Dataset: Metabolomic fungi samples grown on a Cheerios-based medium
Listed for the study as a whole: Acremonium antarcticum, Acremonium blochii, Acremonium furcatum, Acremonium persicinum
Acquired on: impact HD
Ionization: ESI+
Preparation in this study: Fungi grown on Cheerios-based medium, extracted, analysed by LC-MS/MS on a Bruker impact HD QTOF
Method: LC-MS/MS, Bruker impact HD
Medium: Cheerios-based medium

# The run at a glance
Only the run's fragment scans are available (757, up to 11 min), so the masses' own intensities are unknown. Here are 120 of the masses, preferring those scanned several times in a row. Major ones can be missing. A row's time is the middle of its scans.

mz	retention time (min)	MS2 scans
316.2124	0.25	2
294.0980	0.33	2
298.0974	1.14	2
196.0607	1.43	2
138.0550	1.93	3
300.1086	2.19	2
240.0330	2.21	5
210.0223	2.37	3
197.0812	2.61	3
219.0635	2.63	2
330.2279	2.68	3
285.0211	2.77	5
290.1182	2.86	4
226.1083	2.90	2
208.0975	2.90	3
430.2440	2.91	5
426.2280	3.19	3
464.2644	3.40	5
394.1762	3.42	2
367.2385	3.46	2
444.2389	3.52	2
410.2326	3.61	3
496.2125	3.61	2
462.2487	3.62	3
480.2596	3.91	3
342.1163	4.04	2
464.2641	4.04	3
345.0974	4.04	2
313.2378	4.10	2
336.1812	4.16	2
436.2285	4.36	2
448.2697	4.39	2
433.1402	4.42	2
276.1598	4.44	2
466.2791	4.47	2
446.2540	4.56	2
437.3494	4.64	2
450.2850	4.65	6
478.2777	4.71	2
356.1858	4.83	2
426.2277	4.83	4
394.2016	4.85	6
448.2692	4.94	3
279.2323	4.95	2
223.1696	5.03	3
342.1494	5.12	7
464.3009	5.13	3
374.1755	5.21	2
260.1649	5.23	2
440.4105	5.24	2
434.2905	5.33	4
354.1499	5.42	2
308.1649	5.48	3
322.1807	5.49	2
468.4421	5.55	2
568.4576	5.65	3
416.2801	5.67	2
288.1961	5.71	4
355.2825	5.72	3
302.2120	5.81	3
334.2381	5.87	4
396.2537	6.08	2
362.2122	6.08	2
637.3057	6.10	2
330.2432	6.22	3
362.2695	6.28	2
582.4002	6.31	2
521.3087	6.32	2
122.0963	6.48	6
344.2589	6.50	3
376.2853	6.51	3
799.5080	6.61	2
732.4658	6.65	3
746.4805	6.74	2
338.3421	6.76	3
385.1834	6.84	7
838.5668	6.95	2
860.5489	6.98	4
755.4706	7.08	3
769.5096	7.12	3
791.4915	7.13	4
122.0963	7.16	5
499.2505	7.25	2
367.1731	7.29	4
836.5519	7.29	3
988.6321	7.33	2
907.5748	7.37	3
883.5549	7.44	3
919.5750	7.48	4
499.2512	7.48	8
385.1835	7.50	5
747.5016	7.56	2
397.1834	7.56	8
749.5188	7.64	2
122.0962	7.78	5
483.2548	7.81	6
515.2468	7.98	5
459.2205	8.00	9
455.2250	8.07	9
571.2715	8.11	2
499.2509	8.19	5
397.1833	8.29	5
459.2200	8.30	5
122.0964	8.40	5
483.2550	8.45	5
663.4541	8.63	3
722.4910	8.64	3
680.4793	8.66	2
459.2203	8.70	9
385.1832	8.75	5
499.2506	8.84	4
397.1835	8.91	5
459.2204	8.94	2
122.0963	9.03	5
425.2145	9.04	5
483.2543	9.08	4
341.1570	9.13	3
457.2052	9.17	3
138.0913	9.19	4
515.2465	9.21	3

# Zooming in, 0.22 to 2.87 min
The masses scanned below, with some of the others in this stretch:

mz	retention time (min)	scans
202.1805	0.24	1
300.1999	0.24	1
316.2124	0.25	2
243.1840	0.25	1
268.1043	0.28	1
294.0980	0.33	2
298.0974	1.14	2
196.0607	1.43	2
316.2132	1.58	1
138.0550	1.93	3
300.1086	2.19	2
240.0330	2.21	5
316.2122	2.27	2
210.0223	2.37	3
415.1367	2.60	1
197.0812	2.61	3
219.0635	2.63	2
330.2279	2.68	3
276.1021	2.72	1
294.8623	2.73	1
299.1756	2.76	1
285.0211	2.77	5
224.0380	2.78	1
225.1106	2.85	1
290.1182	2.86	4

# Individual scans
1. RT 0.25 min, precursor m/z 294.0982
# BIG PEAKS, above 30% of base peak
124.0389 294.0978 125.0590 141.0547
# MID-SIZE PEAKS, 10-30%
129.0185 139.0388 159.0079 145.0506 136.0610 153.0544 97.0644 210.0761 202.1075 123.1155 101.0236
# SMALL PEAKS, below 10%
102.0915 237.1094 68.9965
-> Low-mass fragments fit 141.0547 C7H9O3+, 129.0185 C5H5O4+, 101.0236 C4H5O3+.

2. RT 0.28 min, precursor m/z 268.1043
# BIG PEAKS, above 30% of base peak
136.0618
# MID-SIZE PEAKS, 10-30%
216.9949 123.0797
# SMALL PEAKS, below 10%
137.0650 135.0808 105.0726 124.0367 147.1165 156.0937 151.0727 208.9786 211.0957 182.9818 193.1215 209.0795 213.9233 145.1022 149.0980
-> [M+H]+ of C10H13N5O4; a weak lead is Adenosine, Nc1ncnc2c1ncn2C1OC(CO)C(O)C1O or something close to it. (p = 0.60).
Assigned peaks: 136.0618 = C5H6N5+
Candidates for C10H13N5O4 [M+H]+, with the chance of each: Adenosine, Nc1ncnc2c1ncn2C1OC(CO)C(O)C1O, p=29% | 2-(hydroxymethyl)-5-(2-imino-1H-purin-9-yl)oxolane-3,4-diol, N=c1nc2c(c[nH]1)ncn2C1OC(CO)C(O)C1O, p=5% | 2-(6-aminopurin-9-yl)oxane-3,4,5-triol, Nc1ncnc2c1ncn2C1OCC(O)C(O)C1O, p=4% | none of these, p=62%

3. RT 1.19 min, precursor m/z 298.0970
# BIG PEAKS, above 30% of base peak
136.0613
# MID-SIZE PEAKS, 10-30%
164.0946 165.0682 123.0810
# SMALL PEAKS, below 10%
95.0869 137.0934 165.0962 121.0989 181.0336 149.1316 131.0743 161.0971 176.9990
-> Likely formula C11H15N5O3S ([M+H]+, ion C11H16N5O3S+). (p = 0.76).
Assigned peaks: 164.0946 = C9H12N2O+• | 136.0613 = C5H6N5+
Candidates for C11H15N5O3S [M+H]+, with the chance of each: 5'-methylthioadenosine, CSCC1OC(n2cnc3c(N)ncnc32)C(O)C1O, p=13% | CSC1C(O)C(CO)OC1n1cnc2c(N)ncnc21, p=5% | CC1(n2cnc3c(N)ncnc32)OC(CO)C(O)C1S, p=4% | none of these, p=78%

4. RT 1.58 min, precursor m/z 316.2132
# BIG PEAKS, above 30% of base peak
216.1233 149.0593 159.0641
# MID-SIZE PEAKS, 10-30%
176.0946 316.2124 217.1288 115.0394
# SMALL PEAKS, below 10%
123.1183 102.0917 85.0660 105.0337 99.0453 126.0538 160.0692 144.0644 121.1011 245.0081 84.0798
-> [M+H]+ of C16H29NO5; best candidate, uncertain: COC(=O)CCC(=O)OCCN1C(C)(C)CC(O)CC1(C)C. This scan alone may not settle the call. (p = 0.66).
Assigned peaks: 316.2124 = C16H30NO5+ (precursor) | 216.1233 = C10H18NO4+ | 149.0593 = C9H9O2+ | 121.1011 = C9H13+ | 115.0394 = C5H7O3+ | 105.0337 = C7H5O+ | 102.0917 = C5H12NO+
Candidates for C16H29NO5 [M+H]+, with the chance of each: COC(=O)CCC(=O)OCCN1C(C)(C)CC(O)CC1(C)C, p=66% | C=C(CC(=O)OC)OOCCN1C(C)(C)CC(O)CC1(C)C, p=3% | none of these, p=31%

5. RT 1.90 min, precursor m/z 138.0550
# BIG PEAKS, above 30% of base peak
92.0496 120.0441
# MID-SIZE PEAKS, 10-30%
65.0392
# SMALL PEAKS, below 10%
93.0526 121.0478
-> [M+H]+, C7H7NO2, Nc1ccccc1C(=O)O, 2-Aminobenzoic acid [level 2] Alternative with the same formula: 2-Pyridylacetic acid (O=C(O)Cc1ccccn1).
Assigned peaks: 120.0441 = C7H6NO+ | 92.0496 = C6H6N+ | 65.0392 = C5H5+

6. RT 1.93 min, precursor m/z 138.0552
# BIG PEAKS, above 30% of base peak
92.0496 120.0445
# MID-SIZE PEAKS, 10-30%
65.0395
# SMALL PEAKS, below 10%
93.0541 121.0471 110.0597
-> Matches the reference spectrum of 2-Aminobenzoic acid. Formula C7H7NO2, ion [M+H]+, structure Nc1ccccc1C(=O)O. The spectrum does not separate it from 2-Pyridylacetic acid (O=C(O)Cc1ccccn1).
Assigned peaks: 120.0445 = C7H6NO+ | 92.0496 = C6H6N+ | 65.0395 = C5H5+

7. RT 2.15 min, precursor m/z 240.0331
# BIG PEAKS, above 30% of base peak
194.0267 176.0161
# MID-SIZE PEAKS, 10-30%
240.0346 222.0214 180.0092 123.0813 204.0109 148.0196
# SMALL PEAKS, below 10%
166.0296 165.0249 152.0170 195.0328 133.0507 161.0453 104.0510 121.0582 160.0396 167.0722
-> Likely formula C10H9NO4S ([M+H]+, ion C10H10NO4S+). (p = 0.95).
Assigned peaks: 240.0346 = C10H10NO4S+ (precursor) | 222.0214 = C10H8NO3S+ | 204.0109 = C10H6NO2S+ | 194.0267 = C9H8NO2S+ | 176.0161 = C9H6NOS+ | 160.0396 = C9H6NO2+ | 152.0170 = C7H6NOS+
Candidates for C10H9NO4S [M+H]+, with the chance of each: 3-(1,3-benzothiazol-2-yl)-2,3-dihydroxypropanoic acid, O=C(O)C(O)C(O)c1nc2ccccc2s1, p=7% | 2-hydroxy-2-(3-oxo-4H-1,4-benzothiazin-2-yl)acetic acid, O=C(O)C(O)C1Sc2ccccc2NC1=O, p=4% | none of these, p=89%

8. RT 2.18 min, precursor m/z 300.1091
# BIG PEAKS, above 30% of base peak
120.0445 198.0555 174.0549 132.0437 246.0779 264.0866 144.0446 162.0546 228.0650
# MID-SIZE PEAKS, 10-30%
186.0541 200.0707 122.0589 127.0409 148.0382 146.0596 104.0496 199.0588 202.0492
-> Likely formula C13H17NO7 ([M+H]+, ion C13H18NO7+). (p = 0.98).
Assigned peaks: 264.0866 = C13H14NO5+ | 228.0650 = C13H10NO3+ | 202.0492 = C11H8NO3+ | 200.0707 = C12H10NO2+ | 198.0555 = C12H8NO2+ | 174.0549 = C10H8NO2+ | 162.0546 = C9H8NO2+ | 146.0596 = C9H8NO+ | 144.0446 = C9H6NO+ | 132.0437 = C8H6NO+ | 127.0409 = C9H5N+• | 120.0445 = C7H6NO+ | 104.0496 = C7H6N+
Candidates for C13H17NO7 [M+H]+, with the chance of each: 2-[(3,4,5,6-tetrahydroxy-2-oxohexyl)amino]benzoic acid, O=C(O)c1ccccc1NCC(=O)C(O)C(O)C(O)CO, p=51% | O=C(O)c1ccccc1NC1OC(CO)C(O)C(O)C1O, p=4% | none of these, p=45%

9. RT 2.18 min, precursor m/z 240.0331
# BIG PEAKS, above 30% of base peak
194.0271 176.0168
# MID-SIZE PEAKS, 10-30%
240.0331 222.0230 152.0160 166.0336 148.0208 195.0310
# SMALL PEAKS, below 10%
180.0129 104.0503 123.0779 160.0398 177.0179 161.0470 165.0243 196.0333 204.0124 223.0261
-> Likely formula C10H9NO4S ([M+H]+, ion C10H10NO4S+). (p = 0.96).
Assigned peaks: 240.0331 = C10H10NO4S+ (precursor) | 222.0230 = C10H8NO3S+ | 204.0124 = C10H6NO2S+ | 194.0271 = C9H8NO2S+ | 176.0168 = C9H6NOS+ | 160.0398 = C9H6NO2+ | 152.0160 = C7H6NOS+ | 148.0208 = C8H6NS+ | 104.0503 = C7H6N+
Candidates for C10H9NO4S [M+H]+, with the chance of each: 3-(1,3-benzothiazol-2-yl)-2,3-dihydroxypropanoic acid, O=C(O)C(O)C(O)c1nc2ccccc2s1, p=7% | 2-hydroxy-2-(3-oxo-4H-1,4-benzothiazin-2-yl)acetic acid, O=C(O)C(O)C1Sc2ccccc2NC1=O, p=4% | none of these, p=89%

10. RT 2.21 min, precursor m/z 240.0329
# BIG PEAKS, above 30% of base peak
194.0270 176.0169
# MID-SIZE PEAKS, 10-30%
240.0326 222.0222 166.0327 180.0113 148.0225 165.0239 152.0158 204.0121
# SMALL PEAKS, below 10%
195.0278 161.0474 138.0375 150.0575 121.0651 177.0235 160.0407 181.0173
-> Likely formula C10H9NO4S ([M+H]+, ion C10H10NO4S+). (p = 0.96).
Assigned peaks: 240.0326 = C10H10NO4S+ (precursor) | 222.0222 = C10H8NO3S+ | 204.0121 = C10H6NO2S+ | 194.0270 = C9H8NO2S+ | 180.0113 = C8H6NO2S+ | 176.0169 = C9H6NOS+ | 166.0327 = C8H8NOS+ | 165.0239 = C8H7NOS+• | 152.0158 = C7H6NOS+ | 148.0225 = C8H6NS+ | 138.0375 = C7H8NS+ | 121.0651 = C8H9O+
Candidates for C10H9NO4S [M+H]+, with the chance of each: 3-(1,3-benzothiazol-2-yl)-2,3-dihydroxypropanoic acid, O=C(O)C(O)C(O)c1nc2ccccc2s1, p=7% | 2-hydroxy-2-(3-oxo-4H-1,4-benzothiazin-2-yl)acetic acid, O=C(O)C(O)C1Sc2ccccc2NC1=O, p=4% | none of these, p=89%

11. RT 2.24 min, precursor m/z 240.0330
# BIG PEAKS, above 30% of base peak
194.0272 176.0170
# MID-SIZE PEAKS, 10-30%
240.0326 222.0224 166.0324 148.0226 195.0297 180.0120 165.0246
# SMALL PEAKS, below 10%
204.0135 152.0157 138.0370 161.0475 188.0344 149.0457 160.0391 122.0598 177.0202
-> Likely formula C10H9NO4S ([M+H]+, ion C10H10NO4S+). (p = 0.97).
Assigned peaks: 240.0326 = C10H10NO4S+ (precursor) | 222.0224 = C10H8NO3S+ | 194.0272 = C9H8NO2S+ | 188.0344 = C10H6NO3+ | 180.0120 = C8H6NO2S+ | 176.0170 = C9H6NOS+ | 166.0324 = C8H8NOS+ | 165.0246 = C8H7NOS+• | 160.0391 = C9H6NO2+ | 152.0157 = C7H6NOS+ | 148.0226 = C8H6NS+ | 138.0370 = C7H8NS+
Candidates for C10H9NO4S [M+H]+, with the chance of each: 3-(1,3-benzothiazol-2-yl)-2,3-dihydroxypropanoic acid, O=C(O)C(O)C(O)c1nc2ccccc2s1, p=7% | 2-hydroxy-2-(3-oxo-4H-1,4-benzothiazin-2-yl)acetic acid, O=C(O)C(O)C1Sc2ccccc2NC1=O, p=4% | none of these, p=89%

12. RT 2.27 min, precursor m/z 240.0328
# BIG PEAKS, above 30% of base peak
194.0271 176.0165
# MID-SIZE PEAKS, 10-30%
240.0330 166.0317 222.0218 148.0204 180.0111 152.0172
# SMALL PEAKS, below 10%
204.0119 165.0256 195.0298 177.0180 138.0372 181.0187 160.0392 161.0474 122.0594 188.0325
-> Likely formula C10H9NO4S ([M+H]+, ion C10H10NO4S+). (p = 0.96).
Assigned peaks: 240.0330 = C10H10NO4S+ (precursor) | 222.0218 = C10H8NO3S+ | 204.0119 = C10H6NO2S+ | 194.0271 = C9H8NO2S+ | 180.0111 = C8H6NO2S+ | 176.0165 = C9H6NOS+ | 166.0317 = C8H8NOS+ | 160.0392 = C9H6NO2+ | 152.0172 = C7H6NOS+ | 138.0372 = C7H8NS+
Candidates for C10H9NO4S [M+H]+, with the chance of each: 3-(1,3-benzothiazol-2-yl)-2,3-dihydroxypropanoic acid, O=C(O)C(O)C(O)c1nc2ccccc2s1, p=7% | 2-hydroxy-2-(3-oxo-4H-1,4-benzothiazin-2-yl)acetic acid, O=C(O)C(O)C1Sc2ccccc2NC1=O, p=4% | none of these, p=89%

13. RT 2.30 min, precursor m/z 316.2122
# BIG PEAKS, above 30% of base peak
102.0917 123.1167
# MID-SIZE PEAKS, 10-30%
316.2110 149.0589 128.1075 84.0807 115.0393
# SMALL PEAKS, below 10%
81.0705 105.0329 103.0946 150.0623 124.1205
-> Likely formula C16H29NO5 ([M+H]+, ion C16H30NO5+). (p = 0.90).
Assigned peaks: 316.2110 = C16H30NO5+ (precursor) | 149.0589 = C9H9O2+ | 128.1075 = C7H14NO+ | 123.1167 = C9H15+ | 115.0393 = C5H7O3+ | 105.0329 = C7H5O+ | 102.0917 = C5H12NO+ | 84.0807 = C5H10N+ | 81.0705 = C6H9+
Candidates for C16H29NO5 [M+H]+, with the chance of each: COC(=O)CCC(=O)OCCN1C(C)(C)CC(O)CC1(C)C, p=11% | CC1(C)CC(OC(=O)CCCC(=O)O)CC(C)(C)N1CCO (in silico), p=3% | COC(=O)CCC(=O)OC1CC(C)(C)N(CCO)C(C)(C)C1 (in silico), p=3% | none of these, p=83%

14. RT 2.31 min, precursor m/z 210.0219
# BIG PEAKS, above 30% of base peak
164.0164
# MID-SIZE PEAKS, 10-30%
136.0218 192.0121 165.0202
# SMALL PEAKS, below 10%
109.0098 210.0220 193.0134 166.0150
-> Likely formula C9H7NO3S ([M+H]+, ion C9H8NO3S+). (p = 1.00).
Assigned peaks: 210.0220 = C9H8NO3S+ (precursor) | 192.0121 = C9H6NO2S+ | 164.0164 = C8H6NOS+ | 136.0218 = C7H6NS+ | 109.0098 = C6H5S+
Candidates for C9H7NO3S [M+H]+, with the chance of each: 2-(2-oxo-1,3-benzothiazol-3-yl)acetic acid, O=C(O)Cn1c(=O)sc2ccccc21, p=17% | 2-(2-thiophen-2-yl-1,3-oxazol-4-yl)acetic acid, O=C(O)Cc1coc(-c2cccs2)n1, p=9% | none of these, p=74%

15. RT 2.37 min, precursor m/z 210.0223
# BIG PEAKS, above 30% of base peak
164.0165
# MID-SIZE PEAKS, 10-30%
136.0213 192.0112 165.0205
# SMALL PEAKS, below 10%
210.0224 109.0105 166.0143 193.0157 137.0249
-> Likely formula C9H7NO3S ([M+H]+, ion C9H8NO3S+). (p = 1.00).
Assigned peaks: 210.0224 = C9H8NO3S+ (precursor) | 192.0112 = C9H6NO2S+ | 164.0165 = C8H6NOS+ | 136.0213 = C7H6NS+ | 109.0105 = C6H5S+
Candidates for C9H7NO3S [M+H]+, with the chance of each: 2-(2-oxo-1,3-benzothiazol-3-yl)acetic acid, O=C(O)Cn1c(=O)sc2ccccc21, p=17% | 2-(2-thiophen-2-yl-1,3-oxazol-4-yl)acetic acid, O=C(O)Cc1coc(-c2cccs2)n1, p=9% | none of these, p=74%

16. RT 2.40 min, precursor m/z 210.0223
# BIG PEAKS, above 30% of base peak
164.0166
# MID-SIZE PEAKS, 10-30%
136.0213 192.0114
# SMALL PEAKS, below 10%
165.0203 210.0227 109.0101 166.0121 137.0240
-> Likely formula C9H7NO3S ([M+H]+, ion C9H8NO3S+). (p = 1.00).
Assigned peaks: 210.0227 = C9H8NO3S+ (precursor) | 192.0114 = C9H6NO2S+ | 164.0166 = C8H6NOS+ | 136.0213 = C7H6NS+ | 109.0101 = C6H5S+
Candidates for C9H7NO3S [M+H]+, with the chance of each: 2-(2-oxo-1,3-benzothiazol-3-yl)acetic acid, O=C(O)Cn1c(=O)sc2ccccc21, p=17% | 2-(2-thiophen-2-yl-1,3-oxazol-4-yl)acetic acid, O=C(O)Cc1coc(-c2cccs2)n1, p=9% | none of these, p=74%

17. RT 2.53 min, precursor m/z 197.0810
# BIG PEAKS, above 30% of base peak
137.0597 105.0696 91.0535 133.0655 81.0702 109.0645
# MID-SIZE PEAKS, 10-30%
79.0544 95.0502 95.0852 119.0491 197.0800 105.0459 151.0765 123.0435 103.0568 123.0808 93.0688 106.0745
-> Likely formula C10H12O4 ([M+H]+, ion C10H13O4+). (p = 0.97).
Assigned peaks: 197.0800 = C10H13O4+ (precursor) | 137.0597 = C8H9O2+ | 133.0655 = C9H9O+ | 119.0491 = C8H7O+ | 109.0645 = C7H9O+ | 105.0696 = C8H9+ | 95.0852 = C7H11+ | 95.0502 = C6H7O+ | 91.0535 = C7H7+ | 81.0702 = C6H9+ | 79.0544 = C6H7+
Candidates for C10H12O4 [M+H]+, with the chance of each: 4-(2-methyl-6-oxopyran-3-yl)butanoic acid, Cc1oc(=O)ccc1CCCC(=O)O, p=7% | 5-methyl-5-[(E)-(2-oxooxolan-3-ylidene)methyl]oxolan-2-one, CC1(C=C2CCOC2=O)CCC(=O)O1, p=4% | none of these, p=89%

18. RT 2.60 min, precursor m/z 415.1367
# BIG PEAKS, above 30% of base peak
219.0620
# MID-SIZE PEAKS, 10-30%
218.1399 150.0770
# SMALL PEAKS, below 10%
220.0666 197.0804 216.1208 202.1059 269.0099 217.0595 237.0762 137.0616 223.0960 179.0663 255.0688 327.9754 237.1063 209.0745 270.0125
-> Elutes with scan 17, and the two masses fit one molecule, C10H12O4, as [M+H]+ there and [2M+Na]+ here. The ion is then C20H24NaO8+.
Assigned peaks: 219.0620 = C10H12NaO4+ | 197.0804 = C10H13O4+

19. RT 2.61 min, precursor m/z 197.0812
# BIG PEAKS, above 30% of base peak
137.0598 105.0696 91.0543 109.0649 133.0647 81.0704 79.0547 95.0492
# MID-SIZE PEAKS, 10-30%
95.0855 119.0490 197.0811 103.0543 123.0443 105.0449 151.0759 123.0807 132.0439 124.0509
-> Likely formula C10H12O4 ([M+H]+, ion C10H13O4+). (p = 0.97).
Assigned peaks: 197.0811 = C10H13O4+ (precursor) | 151.0759 = C9H11O2+ | 137.0598 = C8H9O2+ | 133.0647 = C9H9O+ | 119.0490 = C8H7O+ | 109.0649 = C7H9O+ | 105.0696 = C8H9+ | 103.0543 = C8H7+ | 95.0855 = C7H11+ | 95.0492 = C6H7O+ | 91.0543 = C7H7+ | 81.0704 = C6H9+ | 79.0547 = C6H7+
Candidates for C10H12O4 [M+H]+, with the chance of each: 4-(2-methyl-6-oxopyran-3-yl)butanoic acid, Cc1oc(=O)ccc1CCCC(=O)O, p=7% | 5-methyl-5-[(E)-(2-oxooxolan-3-ylidene)methyl]oxolan-2-one, CC1(C=C2CCOC2=O)CCC(=O)O1, p=4% | none of these, p=89%

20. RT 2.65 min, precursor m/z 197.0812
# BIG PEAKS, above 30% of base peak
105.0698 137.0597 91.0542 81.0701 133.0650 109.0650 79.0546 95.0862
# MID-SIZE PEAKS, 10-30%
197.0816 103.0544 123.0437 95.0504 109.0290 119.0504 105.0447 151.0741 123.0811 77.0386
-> Likely formula C10H12O4 ([M+H]+, ion C10H13O4+). (p = 0.96).
Assigned peaks: 197.0816 = C10H13O4+ (precursor) | 137.0597 = C8H9O2+ | 133.0650 = C9H9O+ | 109.0650 = C7H9O+ | 109.0290 = C6H5O2+ | 105.0698 = C8H9+ | 103.0544 = C8H7+ | 95.0862 = C7H11+ | 91.0542 = C7H7+ | 81.0701 = C6H9+ | 79.0546 = C6H7+ | 77.0386 = C6H5+
Candidates for C10H12O4 [M+H]+, with the chance of each: 4-(2-methyl-6-oxopyran-3-yl)butanoic acid, Cc1oc(=O)ccc1CCCC(=O)O, p=7% | 5-methyl-5-[(E)-(2-oxooxolan-3-ylidene)methyl]oxolan-2-one, CC1(C=C2CCOC2=O)CCC(=O)O1, p=4% | none of these, p=89%

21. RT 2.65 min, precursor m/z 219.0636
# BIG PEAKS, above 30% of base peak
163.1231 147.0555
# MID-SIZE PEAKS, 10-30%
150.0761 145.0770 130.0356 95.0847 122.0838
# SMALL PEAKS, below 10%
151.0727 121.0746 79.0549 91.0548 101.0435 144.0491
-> Elutes with scan 17, and the two masses fit one molecule, C10H12O4, as [M+H]+ there and [M+Na]+ here. The ion is then C10H12NaO4+.

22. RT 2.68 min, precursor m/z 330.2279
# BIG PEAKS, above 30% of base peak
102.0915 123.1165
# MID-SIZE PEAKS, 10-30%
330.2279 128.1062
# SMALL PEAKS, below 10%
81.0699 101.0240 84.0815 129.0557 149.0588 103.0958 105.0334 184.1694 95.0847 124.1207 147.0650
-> Likely formula C17H31NO5 ([M+H]+, ion C17H32NO5+). (p = 0.89). Class: Fatty Acyls.
Assigned peaks: 330.2279 = C17H32NO5+ (precursor) | 129.0557 = C6H9O3+ | 128.1062 = C7H14NO+ | 123.1165 = C9H15+ | 102.0915 = C5H12NO+ | 101.0240 = C4H5O3+ | 84.0815 = C5H10N+ | 81.0699 = C6H9+
Candidates for C17H31NO5 [M+H]+, with the chance of each: CCOC(=O)CCC(=O)OC1CC(C)(C)N(CCO)C(C)(C)C1 (in silico), p=20% | CCOC(=O)CCC(=O)OC(C)N1C(C)(C)CC(O)CC1(C)C, p=3% | none of these, p=77%

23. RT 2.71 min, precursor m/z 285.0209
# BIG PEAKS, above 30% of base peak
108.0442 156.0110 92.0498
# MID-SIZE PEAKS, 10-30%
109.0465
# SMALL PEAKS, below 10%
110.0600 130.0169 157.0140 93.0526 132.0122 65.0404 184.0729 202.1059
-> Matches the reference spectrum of Sulfachloropyridazine. Formula C10H9ClN4O2S, ion [M+H]+, structure Nc1ccc(S(=O)(=O)Nc2ccc(Cl)nn2)cc1.
Assigned peaks: 156.0110 = C6H6NO2S+ (*S(=O)(=O)c1ccc(N)cc1) | 130.0169 = C4H5ClN3+ (*Nc1ccc(Cl)nn1) | 110.0600 = C6H8NO+ | 108.0442 = C6H6NO+ | 92.0498 = C6H6N+ (*c1ccc(N)cc1)

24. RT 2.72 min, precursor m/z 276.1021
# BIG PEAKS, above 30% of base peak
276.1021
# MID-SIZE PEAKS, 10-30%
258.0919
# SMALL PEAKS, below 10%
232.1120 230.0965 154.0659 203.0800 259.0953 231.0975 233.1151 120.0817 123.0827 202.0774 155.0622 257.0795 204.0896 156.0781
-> Likely formula C18H13NO2 ([M+H]+, ion C18H14NO2+). (p = 0.74).
Assigned peaks: 276.1021 = C18H14NO2+ (precursor) | 258.0919 = C18H12NO+ | 232.1120 = C17H14N+ | 230.0965 = C17H12N+ | 154.0659 = C11H8N+
Candidates for C18H13NO2 [M+H]+, with the chance of each: 5,6-dihydrobenzo[c]acridine-7-carboxylic acid, O=C(O)c1c2c(nc3ccccc13)-c1ccccc1CC2, p=35% | none of these, p=65%

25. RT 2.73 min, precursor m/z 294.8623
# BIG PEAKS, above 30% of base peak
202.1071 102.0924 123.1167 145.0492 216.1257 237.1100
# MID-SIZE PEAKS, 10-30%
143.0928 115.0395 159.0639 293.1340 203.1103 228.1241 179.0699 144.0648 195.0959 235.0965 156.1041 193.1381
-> No annotation.

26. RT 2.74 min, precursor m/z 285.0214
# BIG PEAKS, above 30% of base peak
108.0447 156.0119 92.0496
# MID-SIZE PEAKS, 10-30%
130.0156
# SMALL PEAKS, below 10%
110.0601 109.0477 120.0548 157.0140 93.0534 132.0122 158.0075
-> Sulfachloropyridazine, C10H9ClN4O2S, [M+H]+, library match (level 2). SMILES Nc1ccc(S(=O)(=O)Nc2ccc(Cl)nn2)cc1.
Assigned peaks: 156.0119 = C6H6NO2S+ (*S(=O)(=O)c1ccc(N)cc1) | 120.0548 = C6H6N3+ | 110.0601 = C6H8NO+ | 108.0447 = C6H6NO+ | 92.0496 = C6H6N+ (*c1ccc(N)cc1)

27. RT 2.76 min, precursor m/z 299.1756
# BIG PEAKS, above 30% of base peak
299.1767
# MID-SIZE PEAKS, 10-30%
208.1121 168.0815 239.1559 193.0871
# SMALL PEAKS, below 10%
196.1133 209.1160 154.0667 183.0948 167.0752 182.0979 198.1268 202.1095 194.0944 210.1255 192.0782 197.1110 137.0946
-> The ion is C18H23N2O2+. This scan alone may not settle the call.

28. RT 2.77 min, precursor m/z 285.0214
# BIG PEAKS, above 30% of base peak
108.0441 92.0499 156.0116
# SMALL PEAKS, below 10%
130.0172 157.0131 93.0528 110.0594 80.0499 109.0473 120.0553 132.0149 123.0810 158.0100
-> Putatively Sulfachloropyridazine (C10H9ClN4O2S, [M+H]+): Nc1ccc(S(=O)(=O)Nc2ccc(Cl)nn2)cc1.
Assigned peaks: 156.0116 = C6H6NO2S+ (*S(=O)(=O)c1ccc(N)cc1) | 130.0172 = C4H5ClN3+ (*Nc1ccc(Cl)nn1) | 120.0553 = C6H6N3+ | 110.0594 = C6H8NO+ | 108.0441 = C6H6NO+ | 92.0499 = C6H6N+ (*c1ccc(N)cc1) | 80.0499 = C5H6N+

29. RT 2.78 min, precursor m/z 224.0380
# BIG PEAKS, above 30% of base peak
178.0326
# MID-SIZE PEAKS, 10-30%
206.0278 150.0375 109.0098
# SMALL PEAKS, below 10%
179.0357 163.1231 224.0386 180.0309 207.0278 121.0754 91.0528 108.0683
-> Ion formula probably C10H10NO3S+. The call may need more than this one scan. (p = 0.84).
Assigned peaks: 224.0386 = C10H10NO3S+ (precursor) | 206.0278 = C10H8NO2S+ | 178.0326 = C9H8NOS+ | 150.0375 = C8H8NS+ | 109.0098 = C6H5S+
Candidates for C10H9NO3S [M+H]+, with the chance of each: 2-(2-oxo-1,3-benzothiazol-3-yl)propanoic acid, CC(C(=O)O)n1c(=O)sc2ccccc21, p=7% | 2-(3-oxo-1,2-benzothiazol-2-yl)propanoic acid, CC(C(=O)O)n1sc2ccccc2c1=O, p=3% | none of these, p=90%

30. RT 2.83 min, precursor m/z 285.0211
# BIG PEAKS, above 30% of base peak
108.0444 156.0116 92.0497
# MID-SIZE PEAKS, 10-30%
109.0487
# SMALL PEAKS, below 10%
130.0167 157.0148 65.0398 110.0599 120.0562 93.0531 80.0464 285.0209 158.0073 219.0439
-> [M+H]+, C10H9ClN4O2S, Nc1ccc(S(=O)(=O)Nc2ccc(Cl)nn2)cc1, Sulfachloropyridazine [level 2] Isomers are not excluded.
Assigned peaks: 285.0209 = C10H10ClN4O2S+ (precursor) | 156.0116 = C6H6NO2S+ (*S(=O)(=O)c1ccc(N)cc1) | 130.0167 = C4H5ClN3+ (*Nc1ccc(Cl)nn1) | 120.0562 = C6H6N3+ | 110.0599 = C6H8NO+ | 108.0444 = C6H6NO+ | 92.0497 = C6H6N+ (*c1ccc(N)cc1)

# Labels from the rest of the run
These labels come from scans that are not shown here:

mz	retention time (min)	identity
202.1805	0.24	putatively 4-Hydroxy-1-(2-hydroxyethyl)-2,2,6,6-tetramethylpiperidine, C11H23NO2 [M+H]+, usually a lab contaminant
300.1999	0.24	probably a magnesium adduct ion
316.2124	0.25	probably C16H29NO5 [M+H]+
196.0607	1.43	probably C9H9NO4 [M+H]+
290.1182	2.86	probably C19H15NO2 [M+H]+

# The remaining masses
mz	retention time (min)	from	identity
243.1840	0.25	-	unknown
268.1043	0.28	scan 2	tentatively Adenosine or an isomer, C10H13N5O4 [M+H]+
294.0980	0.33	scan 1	unknown
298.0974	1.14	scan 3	probably C11H15N5O3S [M+H]+
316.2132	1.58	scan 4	tentatively COC(=O)CCC(=O)OCCN1C(C)(C)CC(O)CC1(C)C, C16H29NO5 [M+H]+, usually a lab contaminant
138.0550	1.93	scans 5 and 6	putatively 2-Aminobenzoic acid or an isomer, C7H7NO2 [M+H]+
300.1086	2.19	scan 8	probably C13H17NO7 [M+H]+
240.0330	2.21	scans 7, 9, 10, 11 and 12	probably C10H9NO4S [M+H]+
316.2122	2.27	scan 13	probably C16H29NO5 [M+H]+
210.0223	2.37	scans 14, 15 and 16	probably C9H7NO3S [M+H]+
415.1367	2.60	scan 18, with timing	probably [2M+Na]+ of the molecule that gives 197.0812 (C10H12O4)
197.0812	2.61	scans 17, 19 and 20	probably C10H12O4 [M+H]+
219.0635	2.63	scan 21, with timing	probably [M+Na]+ of the molecule that gives 197.0812 (C10H12O4)
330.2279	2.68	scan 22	probably C17H31NO5 [M+H]+
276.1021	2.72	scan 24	probably C18H13NO2 [M+H]+
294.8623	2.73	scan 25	unknown
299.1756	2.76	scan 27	probably C18H23N2O2+
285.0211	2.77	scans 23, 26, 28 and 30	putatively Sulfachloropyridazine, C10H9ClN4O2S [M+H]+, often an added standard
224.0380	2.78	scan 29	tentatively C10H10NO3S+
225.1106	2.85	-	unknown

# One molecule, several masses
- At 2.61 min, 3 masses probably come from one molecule, C10H12O4: 197.0812 [M+H]+, 219.0635 [M+Na]+ and 415.1367 [2M+Na]+.